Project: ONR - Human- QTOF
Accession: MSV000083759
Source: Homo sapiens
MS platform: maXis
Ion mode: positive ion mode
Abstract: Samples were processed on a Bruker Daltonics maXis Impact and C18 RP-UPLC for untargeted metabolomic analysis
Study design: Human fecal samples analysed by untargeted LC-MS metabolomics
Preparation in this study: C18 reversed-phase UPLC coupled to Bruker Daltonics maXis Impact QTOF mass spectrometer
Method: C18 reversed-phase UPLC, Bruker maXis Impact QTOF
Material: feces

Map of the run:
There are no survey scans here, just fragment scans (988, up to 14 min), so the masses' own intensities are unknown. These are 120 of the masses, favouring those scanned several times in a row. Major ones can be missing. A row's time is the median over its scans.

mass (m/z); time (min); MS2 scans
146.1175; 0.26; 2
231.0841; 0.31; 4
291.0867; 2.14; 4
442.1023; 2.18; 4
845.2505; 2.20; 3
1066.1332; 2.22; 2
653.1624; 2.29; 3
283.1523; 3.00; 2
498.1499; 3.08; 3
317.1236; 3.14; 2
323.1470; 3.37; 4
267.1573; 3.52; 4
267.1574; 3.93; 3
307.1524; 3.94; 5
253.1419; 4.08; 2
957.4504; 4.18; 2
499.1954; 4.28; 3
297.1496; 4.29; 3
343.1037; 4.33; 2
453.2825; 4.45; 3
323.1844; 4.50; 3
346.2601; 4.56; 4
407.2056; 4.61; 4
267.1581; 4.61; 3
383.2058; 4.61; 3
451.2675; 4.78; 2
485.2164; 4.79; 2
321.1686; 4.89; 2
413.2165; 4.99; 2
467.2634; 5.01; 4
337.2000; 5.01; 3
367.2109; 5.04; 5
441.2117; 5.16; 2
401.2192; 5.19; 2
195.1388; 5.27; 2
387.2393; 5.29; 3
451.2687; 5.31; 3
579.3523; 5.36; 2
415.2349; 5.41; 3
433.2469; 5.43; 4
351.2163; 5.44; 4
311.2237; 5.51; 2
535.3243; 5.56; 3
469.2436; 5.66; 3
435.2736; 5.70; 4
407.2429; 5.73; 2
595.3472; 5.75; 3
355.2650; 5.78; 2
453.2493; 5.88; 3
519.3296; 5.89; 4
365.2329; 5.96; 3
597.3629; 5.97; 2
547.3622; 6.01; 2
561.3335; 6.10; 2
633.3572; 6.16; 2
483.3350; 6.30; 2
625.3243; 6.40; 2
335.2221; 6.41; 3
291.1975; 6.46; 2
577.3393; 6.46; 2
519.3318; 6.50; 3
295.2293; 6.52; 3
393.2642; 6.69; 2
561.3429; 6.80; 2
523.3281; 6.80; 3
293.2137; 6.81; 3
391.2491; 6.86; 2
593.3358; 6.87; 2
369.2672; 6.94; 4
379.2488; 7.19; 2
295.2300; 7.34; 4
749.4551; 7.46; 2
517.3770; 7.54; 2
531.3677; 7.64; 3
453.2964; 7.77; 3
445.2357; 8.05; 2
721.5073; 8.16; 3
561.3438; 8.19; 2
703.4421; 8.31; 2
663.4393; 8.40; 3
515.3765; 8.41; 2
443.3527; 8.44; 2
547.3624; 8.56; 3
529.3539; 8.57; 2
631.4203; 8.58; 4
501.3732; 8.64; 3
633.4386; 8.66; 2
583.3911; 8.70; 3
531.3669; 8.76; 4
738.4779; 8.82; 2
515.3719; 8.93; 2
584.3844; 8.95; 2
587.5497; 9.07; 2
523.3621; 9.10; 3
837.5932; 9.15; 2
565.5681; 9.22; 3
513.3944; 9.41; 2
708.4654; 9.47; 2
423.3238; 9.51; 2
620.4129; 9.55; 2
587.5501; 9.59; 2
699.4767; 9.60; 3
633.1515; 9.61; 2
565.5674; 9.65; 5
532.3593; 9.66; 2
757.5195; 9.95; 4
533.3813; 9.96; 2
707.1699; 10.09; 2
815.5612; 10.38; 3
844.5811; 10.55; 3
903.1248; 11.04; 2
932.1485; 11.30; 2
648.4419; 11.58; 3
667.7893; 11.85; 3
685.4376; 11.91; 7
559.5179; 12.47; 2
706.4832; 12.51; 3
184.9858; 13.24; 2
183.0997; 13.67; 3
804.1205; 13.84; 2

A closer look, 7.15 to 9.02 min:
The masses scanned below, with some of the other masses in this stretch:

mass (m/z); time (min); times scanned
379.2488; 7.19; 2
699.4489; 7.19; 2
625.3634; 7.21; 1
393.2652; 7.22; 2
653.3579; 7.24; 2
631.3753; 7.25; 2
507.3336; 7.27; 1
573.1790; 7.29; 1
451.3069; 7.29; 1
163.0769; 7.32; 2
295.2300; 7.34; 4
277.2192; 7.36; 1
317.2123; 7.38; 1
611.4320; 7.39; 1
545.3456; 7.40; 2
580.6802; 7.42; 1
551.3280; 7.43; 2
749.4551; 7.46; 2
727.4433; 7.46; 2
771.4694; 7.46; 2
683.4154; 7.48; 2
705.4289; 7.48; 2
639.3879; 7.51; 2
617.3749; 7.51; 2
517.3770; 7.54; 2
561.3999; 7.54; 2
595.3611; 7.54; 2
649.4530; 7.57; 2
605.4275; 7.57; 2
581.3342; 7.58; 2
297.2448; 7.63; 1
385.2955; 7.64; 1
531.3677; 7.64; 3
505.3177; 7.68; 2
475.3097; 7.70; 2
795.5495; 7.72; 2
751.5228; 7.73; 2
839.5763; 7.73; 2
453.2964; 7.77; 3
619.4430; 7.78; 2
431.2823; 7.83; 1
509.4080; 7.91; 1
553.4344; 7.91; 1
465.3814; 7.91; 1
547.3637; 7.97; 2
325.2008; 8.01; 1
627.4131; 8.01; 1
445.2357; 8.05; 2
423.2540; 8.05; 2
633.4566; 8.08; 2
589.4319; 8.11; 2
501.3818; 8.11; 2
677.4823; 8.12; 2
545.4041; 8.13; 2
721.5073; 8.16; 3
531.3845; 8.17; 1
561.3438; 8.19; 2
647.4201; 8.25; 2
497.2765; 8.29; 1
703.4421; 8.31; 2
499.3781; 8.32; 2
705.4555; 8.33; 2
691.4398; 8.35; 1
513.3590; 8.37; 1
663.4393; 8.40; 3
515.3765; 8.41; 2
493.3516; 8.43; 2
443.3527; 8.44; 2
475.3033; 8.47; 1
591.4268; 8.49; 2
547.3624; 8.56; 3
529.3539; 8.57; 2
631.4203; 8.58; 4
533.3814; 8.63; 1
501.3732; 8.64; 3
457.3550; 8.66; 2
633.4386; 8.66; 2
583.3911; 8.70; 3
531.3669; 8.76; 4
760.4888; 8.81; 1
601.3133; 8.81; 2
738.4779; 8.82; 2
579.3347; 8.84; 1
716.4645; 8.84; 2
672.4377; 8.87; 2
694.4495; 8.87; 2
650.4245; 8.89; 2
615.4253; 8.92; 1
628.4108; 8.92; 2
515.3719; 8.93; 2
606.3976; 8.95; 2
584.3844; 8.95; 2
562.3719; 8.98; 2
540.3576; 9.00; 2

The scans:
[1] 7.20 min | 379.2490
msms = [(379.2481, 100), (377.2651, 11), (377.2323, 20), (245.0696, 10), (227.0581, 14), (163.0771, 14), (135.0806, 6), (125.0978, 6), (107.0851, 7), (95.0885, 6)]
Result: Best ion formula, uncertain: C22H35O5+.

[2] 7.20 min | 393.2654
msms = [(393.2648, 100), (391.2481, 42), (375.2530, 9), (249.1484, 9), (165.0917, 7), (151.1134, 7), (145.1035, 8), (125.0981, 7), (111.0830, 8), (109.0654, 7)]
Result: Best ion formula, uncertain: C23H37O5+. (p = 0.62).
Peak assignments: 109.0654: C7H9O+; 111.0830: C7H11O+; 125.0981: C8H13O+; 145.1035: C11H13+; 151.1134: C10H15O+; 165.0917: C10H13O2+; 249.1484: C15H21O3+ (loss of C8H16O2); 375.2530: C23H35O4+ (loss of H2O); 393.2648: precursor

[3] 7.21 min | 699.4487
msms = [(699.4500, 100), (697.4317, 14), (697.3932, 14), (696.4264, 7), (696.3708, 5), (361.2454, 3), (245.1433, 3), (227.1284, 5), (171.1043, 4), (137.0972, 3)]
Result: No confident match or formula.

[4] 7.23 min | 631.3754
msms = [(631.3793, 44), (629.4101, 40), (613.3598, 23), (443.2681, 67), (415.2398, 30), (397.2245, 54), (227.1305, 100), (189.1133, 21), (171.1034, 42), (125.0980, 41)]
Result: C32H55O12+; most likely C32H54O12 as [M+H]+. No structure assigned. (p = 0.93). Likely class: Glycerolipids.
Chance of each structure for C32H54O12 [M+H]+: 0.07 CCOC(=O)CCCCCCCC(=O)OCC(COC(=O)CCCCCCCC(=O)O)OC(=O)CCCCCCCC(=O)O (in silico); 0.03 CCOC(=O)CCCCCCCC(=O)OC(COC(=O)CCCCCCCC(=O)O)COC(=O)CCCCCCCC(=O)O (in silico); 0.90 other
Peak assignments: 125.0980: C8H13O+; 171.1034: C9H15O3+; 189.1133: C9H17O4+; 227.1305: C12H19O4+; 397.2245: C21H33O7+; 415.2398: C21H35O8+; 443.2681: C23H39O8+ (loss of C9H16O4); 613.3598: C32H53O11+ (loss of H2O); 631.3793: precursor

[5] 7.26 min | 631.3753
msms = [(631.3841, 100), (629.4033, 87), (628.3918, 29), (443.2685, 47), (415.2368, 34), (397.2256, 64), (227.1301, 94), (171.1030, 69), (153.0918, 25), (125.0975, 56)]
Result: Unknown.

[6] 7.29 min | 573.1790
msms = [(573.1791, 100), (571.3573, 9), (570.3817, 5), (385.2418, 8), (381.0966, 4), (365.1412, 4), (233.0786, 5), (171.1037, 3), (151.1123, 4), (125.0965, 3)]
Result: Best ion formula, uncertain: C30H30NaO10+. Another ion of the same compound would help confirm this. (p = 0.63).
Peak assignments: 125.0965: C8H13O+; 151.1123: C10H15O+; 171.1037: C9H15O3+; 233.0786: C11H14NaO4+; 573.1791: precursor

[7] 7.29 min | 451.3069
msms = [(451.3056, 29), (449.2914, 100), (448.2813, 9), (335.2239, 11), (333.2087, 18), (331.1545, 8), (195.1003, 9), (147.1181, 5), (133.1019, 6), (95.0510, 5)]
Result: Best ion formula, uncertain: C26H43O6+.

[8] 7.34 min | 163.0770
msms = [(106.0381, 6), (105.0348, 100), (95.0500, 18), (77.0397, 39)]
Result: Composition C10H11O2+; not identified further. (p = 1.00).
Chance of each structure: 0.32 Allyl benzoate, C=CCOC(=O)c1ccccc1 as [M+H]+; 0.07 Benzoylacetone, CC(=O)CC(=O)c1ccccc1 as [M+H]+; 0.04 cyclopropyl benzoate, O=C(OC1CC1)c1ccccc1 as [M+H]+; 0.03 3-hydroxypropyl benzoate, O=C(OCCCO)c1ccccc1 as [M+H-H2O]+; 0.03 2-hydroxypropyl benzoate, CC(O)COC(=O)c1ccccc1 as [M+H-H2O]+; 0.51 other
Peak assignments: 77.0397: C6H5+ (loss of C4H6O2); 95.0500: C6H7O+ (loss of C4H4O); 105.0348: C7H5O+ (loss of C3H6O)

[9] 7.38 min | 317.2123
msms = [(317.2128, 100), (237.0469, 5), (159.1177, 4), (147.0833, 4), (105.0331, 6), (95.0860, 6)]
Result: Tentatively the lipid FA 18:3;O (C18H30O3, [M+Na]+). Another ion of the same compound would help confirm this. (p = 0.61).
Peak assignments: 95.0860: C7H11+; 147.0833: C10H11O+; 159.1177: C12H15+; 317.2128: precursor

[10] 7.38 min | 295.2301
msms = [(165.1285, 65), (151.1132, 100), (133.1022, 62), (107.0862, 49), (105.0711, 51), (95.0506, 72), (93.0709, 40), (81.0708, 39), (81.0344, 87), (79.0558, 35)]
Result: Comes out with scan 9, and together they fit one molecule, C18H30O3, as [M+Na]+ there and [M+H]+ here. So this ion is probably C18H31O3+.
Peak assignments: 79.0558: C6H7+; 81.0344: C5H5O+; 81.0708: C6H9+; 93.0709: C7H9+; 95.0506: C6H7O+; 105.0711: C8H9+ (loss of C10H22O3); 107.0862: C8H11+ (loss of C10H20O3); 133.1022: C10H13+ (loss of C8H18O3); 151.1132: C10H15O+ (loss of C8H16O2); 165.1285: C11H17O+ (loss of C7H14O2)

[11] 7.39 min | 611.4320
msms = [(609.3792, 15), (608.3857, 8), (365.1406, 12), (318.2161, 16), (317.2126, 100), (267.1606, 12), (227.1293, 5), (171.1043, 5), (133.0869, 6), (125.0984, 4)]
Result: Elutes with scan 9, and the two masses fit one molecule, C18H30O3, as [M+Na]+ there and [2M+Na]+ here. So this ion is probably C36H60NaO6+.
Peak assignments: 125.0984: C8H13O+; 171.1043: C9H15O3+

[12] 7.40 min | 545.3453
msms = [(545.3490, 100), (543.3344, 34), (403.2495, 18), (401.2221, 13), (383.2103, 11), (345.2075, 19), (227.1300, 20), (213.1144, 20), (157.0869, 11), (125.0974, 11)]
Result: Unassigned.

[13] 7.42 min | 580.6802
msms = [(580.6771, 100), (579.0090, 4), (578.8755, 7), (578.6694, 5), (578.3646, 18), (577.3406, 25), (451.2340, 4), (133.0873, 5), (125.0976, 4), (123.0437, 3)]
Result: Unassigned.

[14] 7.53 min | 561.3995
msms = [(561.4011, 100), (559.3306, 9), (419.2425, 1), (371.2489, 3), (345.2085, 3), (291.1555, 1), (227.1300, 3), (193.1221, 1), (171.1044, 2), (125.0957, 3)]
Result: Not annotated.

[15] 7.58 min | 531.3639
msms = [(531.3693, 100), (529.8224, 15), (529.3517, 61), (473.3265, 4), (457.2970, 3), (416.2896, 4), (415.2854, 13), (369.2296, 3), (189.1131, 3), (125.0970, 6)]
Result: Formula candidates: C27H51N2O8+, score 0.21.

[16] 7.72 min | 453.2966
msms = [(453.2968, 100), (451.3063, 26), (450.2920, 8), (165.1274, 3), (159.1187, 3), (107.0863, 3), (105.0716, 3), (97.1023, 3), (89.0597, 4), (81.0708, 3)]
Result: By mass alone: 97.1023 C7H13+, 89.0597 C4H9O2+.

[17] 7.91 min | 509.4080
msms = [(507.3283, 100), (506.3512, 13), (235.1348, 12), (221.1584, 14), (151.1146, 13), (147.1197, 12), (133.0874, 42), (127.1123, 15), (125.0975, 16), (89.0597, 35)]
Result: By mass alone: 151.1146 C10H15O+, 89.0597 C4H9O2+. Often a marker: 89.0597 (polyethylene glycol unit); isomers are possible.

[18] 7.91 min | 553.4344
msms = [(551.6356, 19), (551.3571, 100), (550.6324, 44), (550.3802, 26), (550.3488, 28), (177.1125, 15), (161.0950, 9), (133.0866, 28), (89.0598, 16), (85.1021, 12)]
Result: By mass alone: 89.0598 C4H9O2+, 85.1021 C6H13+. Often a marker: 89.0598 (polyethylene glycol unit); isomers are possible.

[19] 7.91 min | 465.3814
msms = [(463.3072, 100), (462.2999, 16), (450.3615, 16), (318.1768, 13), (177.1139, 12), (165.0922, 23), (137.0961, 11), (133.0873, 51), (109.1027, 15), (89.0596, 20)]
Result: By mass alone: 109.1027 C8H13+, 89.0596 C4H9O2+. Often a marker: 89.0596 (polyethylene glycol unit); isomers are possible.

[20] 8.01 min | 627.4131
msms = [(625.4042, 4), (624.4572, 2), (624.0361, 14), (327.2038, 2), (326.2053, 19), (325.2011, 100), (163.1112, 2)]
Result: Best ion formula, uncertain: C32H60NaO10+. (p = 0.87)

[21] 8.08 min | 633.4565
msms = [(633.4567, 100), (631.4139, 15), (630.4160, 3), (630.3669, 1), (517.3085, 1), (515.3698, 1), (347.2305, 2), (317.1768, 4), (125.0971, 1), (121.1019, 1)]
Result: No annotation.

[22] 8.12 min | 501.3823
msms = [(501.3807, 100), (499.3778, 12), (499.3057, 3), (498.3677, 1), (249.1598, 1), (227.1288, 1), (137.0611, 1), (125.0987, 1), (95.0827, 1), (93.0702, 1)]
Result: By mass alone: 125.0987 C8H13O+.

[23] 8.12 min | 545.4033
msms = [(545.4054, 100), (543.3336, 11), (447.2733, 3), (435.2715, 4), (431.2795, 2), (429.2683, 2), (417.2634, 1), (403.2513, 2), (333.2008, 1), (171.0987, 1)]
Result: No confident match or formula.

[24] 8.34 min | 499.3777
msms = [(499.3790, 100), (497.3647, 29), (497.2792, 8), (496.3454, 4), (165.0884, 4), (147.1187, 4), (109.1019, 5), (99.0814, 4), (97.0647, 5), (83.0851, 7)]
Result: Best ion formula, uncertain: C30H52NaO4+. A better scan would help confirm this.

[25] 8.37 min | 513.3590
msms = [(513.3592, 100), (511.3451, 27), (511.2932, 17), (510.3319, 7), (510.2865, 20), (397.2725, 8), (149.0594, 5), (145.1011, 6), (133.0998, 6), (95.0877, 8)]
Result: Best ion formula, uncertain: C30H50NaO5+. Another ion of the same compound would help confirm this.

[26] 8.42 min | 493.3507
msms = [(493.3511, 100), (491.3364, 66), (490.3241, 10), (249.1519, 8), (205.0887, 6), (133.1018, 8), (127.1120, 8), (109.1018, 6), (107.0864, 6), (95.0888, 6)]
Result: Formula candidates: C24H49N2O8+, score 0.12.

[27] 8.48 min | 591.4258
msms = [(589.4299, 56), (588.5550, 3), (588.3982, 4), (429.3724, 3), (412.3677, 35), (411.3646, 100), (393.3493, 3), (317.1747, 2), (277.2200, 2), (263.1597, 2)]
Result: C35H59O7+; most likely C35H58O7 as [M+H]+. No structure assigned. (p = 0.93).
Chance of each structure for C35H58O7 [M+H]+: 0.47 CCC(CCC(C)C1CCC2C3C(=O)C=C4CC(OC5OC(CO)C(O)C(O)C5O)CCC4(C)C3CCC12C)C(C)C; 0.53 other
Peak assignments: 411.3646: C29H47O+ (loss of C6H12O6)

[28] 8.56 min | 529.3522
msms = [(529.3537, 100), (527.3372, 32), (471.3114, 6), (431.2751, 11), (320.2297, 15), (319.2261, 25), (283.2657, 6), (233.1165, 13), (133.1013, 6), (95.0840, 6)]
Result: Best ion formula, uncertain: C30H50NaO6+. A better scan would help confirm this. (p = 0.72).
Peak assignments: 283.2657: C18H35O2+; 431.2751: C24H40NaO5+ (loss of C6H10O); 529.3537: precursor

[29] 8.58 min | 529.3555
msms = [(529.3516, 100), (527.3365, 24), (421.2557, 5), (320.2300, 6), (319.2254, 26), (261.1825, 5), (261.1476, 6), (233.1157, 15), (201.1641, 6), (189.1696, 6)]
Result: Best ion formula, uncertain: C30H50NaO6+. A better scan would help confirm this. (p = 0.71).
Peak assignments: 233.1157: C12H18NaO3+; 261.1825: C15H26NaO2+; 421.2557: C22H38NaO6+ (loss of C8H12); 529.3516: precursor

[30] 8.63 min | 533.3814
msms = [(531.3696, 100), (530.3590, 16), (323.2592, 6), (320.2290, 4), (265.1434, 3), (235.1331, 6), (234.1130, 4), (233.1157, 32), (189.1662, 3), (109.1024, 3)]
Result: Best ion formula, uncertain: C30H54NaO6+.

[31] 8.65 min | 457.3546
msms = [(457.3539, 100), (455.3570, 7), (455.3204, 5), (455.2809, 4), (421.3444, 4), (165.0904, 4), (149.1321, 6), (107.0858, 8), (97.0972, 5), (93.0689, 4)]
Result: Best ion formula, uncertain: C26H49O6+. Another ion of the same compound would help confirm this.

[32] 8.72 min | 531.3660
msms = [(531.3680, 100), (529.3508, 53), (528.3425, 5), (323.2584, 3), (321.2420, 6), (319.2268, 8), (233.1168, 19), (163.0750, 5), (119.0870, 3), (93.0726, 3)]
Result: Composition C30H52NaO6+; not identified further. A better scan would help confirm this.

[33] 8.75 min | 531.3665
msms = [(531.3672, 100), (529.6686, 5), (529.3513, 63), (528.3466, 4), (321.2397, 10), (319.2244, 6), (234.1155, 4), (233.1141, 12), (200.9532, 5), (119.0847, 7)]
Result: Composition C30H52NaO6+; not identified further. A better scan would help confirm this.

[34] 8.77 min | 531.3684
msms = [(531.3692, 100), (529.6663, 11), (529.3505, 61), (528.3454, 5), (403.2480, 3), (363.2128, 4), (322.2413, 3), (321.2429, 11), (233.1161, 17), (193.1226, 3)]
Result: Best ion formula, uncertain: C30H52NaO6+. A better scan would help confirm this.

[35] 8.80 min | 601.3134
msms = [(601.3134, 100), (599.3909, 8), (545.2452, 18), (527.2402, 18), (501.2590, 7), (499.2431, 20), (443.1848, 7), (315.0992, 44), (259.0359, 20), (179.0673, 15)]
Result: C28H51NaO10P+; most likely C28H51O10P as [M+Na]+. No structure assigned. (p = 0.82).
Peak assignments: 179.0673: C8H12NaO3+; 443.1848: C19H33NaO8P+ (loss of C9H18O2); 527.2402: C24H41NaO9P+ (loss of C4H10O); 601.3134: precursor

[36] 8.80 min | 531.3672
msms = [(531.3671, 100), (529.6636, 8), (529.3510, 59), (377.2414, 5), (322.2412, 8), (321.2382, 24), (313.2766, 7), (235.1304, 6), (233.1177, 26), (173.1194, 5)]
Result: C30H52NaO6+; most likely C30H52O6 as [M+Na]+. No structure assigned.

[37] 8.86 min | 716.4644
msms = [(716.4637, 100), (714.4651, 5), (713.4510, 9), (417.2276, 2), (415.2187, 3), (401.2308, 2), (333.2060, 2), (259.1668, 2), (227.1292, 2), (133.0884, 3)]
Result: Best ion formula, uncertain: C34H70NO12S+. A better scan would help confirm this. (p = 0.79).
Peak assignments: 133.0884: C6H13O3+; 227.1292: C12H19O4+; 333.2060: C20H29O4+; 415.2187: C17H35O11+; 716.4637: precursor

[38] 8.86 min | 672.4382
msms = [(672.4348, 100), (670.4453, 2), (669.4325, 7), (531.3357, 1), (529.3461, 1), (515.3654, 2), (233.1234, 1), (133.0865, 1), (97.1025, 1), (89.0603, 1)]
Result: By mass alone: 97.1025 C7H13+, 89.0603 C4H9O2+. Often a marker: 89.0603 (polyethylene glycol unit); isomers are possible.

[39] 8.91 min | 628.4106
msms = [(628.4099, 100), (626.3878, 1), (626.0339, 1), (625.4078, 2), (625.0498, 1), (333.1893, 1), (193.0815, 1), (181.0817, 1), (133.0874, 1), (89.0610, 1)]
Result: Best ion formula, uncertain: C30H62NO10S+. A better scan would help confirm this. (p = 0.77).
Peak assignments: 89.0610: C4H9O2+; 133.0874: C6H13O3+; 628.4099: precursor

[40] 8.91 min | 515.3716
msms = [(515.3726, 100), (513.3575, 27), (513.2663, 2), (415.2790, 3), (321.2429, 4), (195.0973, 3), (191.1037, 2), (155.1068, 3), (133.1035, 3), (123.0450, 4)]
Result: Formula candidates: C27H51N2O7+, score 0.19.

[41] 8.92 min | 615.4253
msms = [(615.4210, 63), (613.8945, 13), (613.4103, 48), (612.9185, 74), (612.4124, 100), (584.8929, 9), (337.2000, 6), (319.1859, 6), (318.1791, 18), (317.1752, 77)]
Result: Best ion formula, uncertain: C35H60NaO7+.

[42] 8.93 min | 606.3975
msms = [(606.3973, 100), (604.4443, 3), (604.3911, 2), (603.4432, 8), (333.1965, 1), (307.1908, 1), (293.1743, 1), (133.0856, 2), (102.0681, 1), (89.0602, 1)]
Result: By mass alone: 89.0602 C4H9O2+.

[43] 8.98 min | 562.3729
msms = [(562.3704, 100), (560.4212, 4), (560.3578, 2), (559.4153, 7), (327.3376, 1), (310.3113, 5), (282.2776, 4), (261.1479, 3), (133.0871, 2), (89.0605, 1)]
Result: By mass alone: 89.0605 C4H9O2+. Often a marker: 89.0605 (polyethylene glycol unit); isomers are possible.

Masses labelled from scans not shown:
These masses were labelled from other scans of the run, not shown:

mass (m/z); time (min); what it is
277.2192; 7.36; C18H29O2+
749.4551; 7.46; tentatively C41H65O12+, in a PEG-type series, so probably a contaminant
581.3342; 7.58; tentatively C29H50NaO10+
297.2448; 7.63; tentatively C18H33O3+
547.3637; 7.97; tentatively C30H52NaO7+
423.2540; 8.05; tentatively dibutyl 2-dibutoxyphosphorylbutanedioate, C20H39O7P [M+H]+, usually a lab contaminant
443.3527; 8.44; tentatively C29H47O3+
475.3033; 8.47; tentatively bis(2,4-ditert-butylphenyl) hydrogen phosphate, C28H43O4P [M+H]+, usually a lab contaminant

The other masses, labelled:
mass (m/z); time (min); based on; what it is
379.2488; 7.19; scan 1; tentatively C22H35O5+
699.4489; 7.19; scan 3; no label
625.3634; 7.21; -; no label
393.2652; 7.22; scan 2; tentatively C23H37O5+
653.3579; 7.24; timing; probably [M+Na]+ of the molecule that gives 631.3753 (C32H54O12)
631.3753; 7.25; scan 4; probably C32H54O12 [M+H]+
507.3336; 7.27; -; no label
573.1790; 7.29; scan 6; tentatively C30H30NaO10+
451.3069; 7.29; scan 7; tentatively C26H43O6+
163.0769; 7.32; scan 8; C10H11O2+
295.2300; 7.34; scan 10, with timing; probably [M+H]+ of the molecule that gives 317.2123 (tentatively FA 18:3;O)
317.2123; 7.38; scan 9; tentatively FA 18:3;O, C18H30O3 [M+Na]+
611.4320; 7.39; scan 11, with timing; probably [2M+Na]+ of the molecule that gives 317.2123 (tentatively FA 18:3;O)
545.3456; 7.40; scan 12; no label
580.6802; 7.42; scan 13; no label
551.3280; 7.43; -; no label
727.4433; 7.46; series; probably an ethoxylated polymer, in a series with steps of C2H4O
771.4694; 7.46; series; probably an ethoxylated polymer, in a series with steps of C2H4O
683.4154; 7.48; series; probably an ethoxylated polymer, in a series with steps of C2H4O
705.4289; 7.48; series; probably an ethoxylated polymer, in a series with steps of C2H4O
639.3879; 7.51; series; probably an ethoxylated polymer, in a series with steps of C2H4O
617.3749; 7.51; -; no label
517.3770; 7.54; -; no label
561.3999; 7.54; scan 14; no label
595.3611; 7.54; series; probably an ethoxylated polymer, in a series with steps of C2H4O
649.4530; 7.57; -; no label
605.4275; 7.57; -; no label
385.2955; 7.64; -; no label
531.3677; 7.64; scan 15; no label
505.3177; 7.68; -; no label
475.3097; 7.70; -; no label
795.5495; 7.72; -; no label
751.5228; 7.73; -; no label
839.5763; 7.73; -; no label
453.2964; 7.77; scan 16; no label
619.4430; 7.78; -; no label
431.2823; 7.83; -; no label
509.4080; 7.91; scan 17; no label
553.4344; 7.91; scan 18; no label
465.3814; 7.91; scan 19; no label
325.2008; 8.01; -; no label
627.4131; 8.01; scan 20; tentatively C32H60NaO10+
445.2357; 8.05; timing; probably [M+Na]+ of the molecule that gives 423.2540 (tentatively dibutyl 2-dibutoxyphosphorylbutanedioate), usually a lab contaminant
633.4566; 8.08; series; probably an ethoxylated polymer, in a series with steps of C2H4O
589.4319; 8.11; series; probably an ethoxylated polymer, in a series with steps of C2H4O
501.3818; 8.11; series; probably an ethoxylated polymer, in a series with steps of C2H4O
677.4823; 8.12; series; probably an ethoxylated polymer, in a series with steps of C2H4O
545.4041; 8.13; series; probably an ethoxylated polymer, in a series with steps of C2H4O
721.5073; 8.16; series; probably an ethoxylated polymer, in a series with steps of C2H4O
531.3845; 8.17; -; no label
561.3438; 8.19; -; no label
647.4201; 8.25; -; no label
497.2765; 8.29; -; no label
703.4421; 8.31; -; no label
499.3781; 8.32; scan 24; tentatively C30H52NaO4+
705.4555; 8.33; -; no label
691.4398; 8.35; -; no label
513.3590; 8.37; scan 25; tentatively C30H50NaO5+
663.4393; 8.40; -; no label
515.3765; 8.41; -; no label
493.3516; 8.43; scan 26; no label
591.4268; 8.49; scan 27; probably C35H58O7 [M+H]+
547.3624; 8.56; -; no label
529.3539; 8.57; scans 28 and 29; tentatively C30H50NaO6+
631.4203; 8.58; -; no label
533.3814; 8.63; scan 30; tentatively C30H54NaO6+
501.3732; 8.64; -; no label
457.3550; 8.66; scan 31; tentatively C26H49O6+
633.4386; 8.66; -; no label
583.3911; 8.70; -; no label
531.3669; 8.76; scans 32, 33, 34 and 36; probably C30H52O6 [M+Na]+
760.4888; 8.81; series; probably an ethoxylated polymer, in a series with steps of C2H4O
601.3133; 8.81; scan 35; probably C28H51O10P [M+Na]+
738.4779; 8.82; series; probably an ethoxylated polymer, in a series with steps of C2H4O
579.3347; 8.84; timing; probably [M+H]+ of the molecule that gives 601.3133 (C28H51O10P)
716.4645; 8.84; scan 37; tentatively C34H70NO12S+, in a PEG-type series, so probably a contaminant
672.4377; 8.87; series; probably an ethoxylated polymer, in a series with steps of C2H4O
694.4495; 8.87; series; probably an ethoxylated polymer, in a series with steps of C2H4O
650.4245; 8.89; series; probably an ethoxylated polymer, in a series with steps of C2H4O
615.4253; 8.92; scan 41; tentatively C35H60NaO7+
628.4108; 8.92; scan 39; tentatively C30H62NO10S+, in a PEG-type series, so probably a contaminant
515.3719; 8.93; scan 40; no label
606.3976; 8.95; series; probably an ethoxylated polymer, in a series with steps of C2H4O
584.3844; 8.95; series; probably an ethoxylated polymer, in a series with steps of C2H4O
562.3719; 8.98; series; probably an ethoxylated polymer, in a series with steps of C2H4O
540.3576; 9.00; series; probably an ethoxylated polymer, in a series with steps of C2H4O

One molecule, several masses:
- At 7.25 min, 2 masses probably come from one molecule, C32H54O12: 631.3753 [M+H]+ and 653.3579 [M+Na]+.
- At 7.38 min, 3 masses probably come from one molecule, tentatively FA 18:3;O (C18H30O3): 317.2123 [M+Na]+, 295.2300 [M+H]+ and 611.4320 [2M+Na]+.
- At 8.05 min, 2 masses probably come from one molecule, tentatively dibutyl 2-dibutoxyphosphorylbutanedioate (C20H39O7P), usually a lab contaminant: 423.2540 [M+H]+ and 445.2357 [M+Na]+.
- At 8.81 min, 2 masses probably come from one molecule, C28H51O10P: 601.3133 [M+Na]+ and 579.3347 [M+H]+.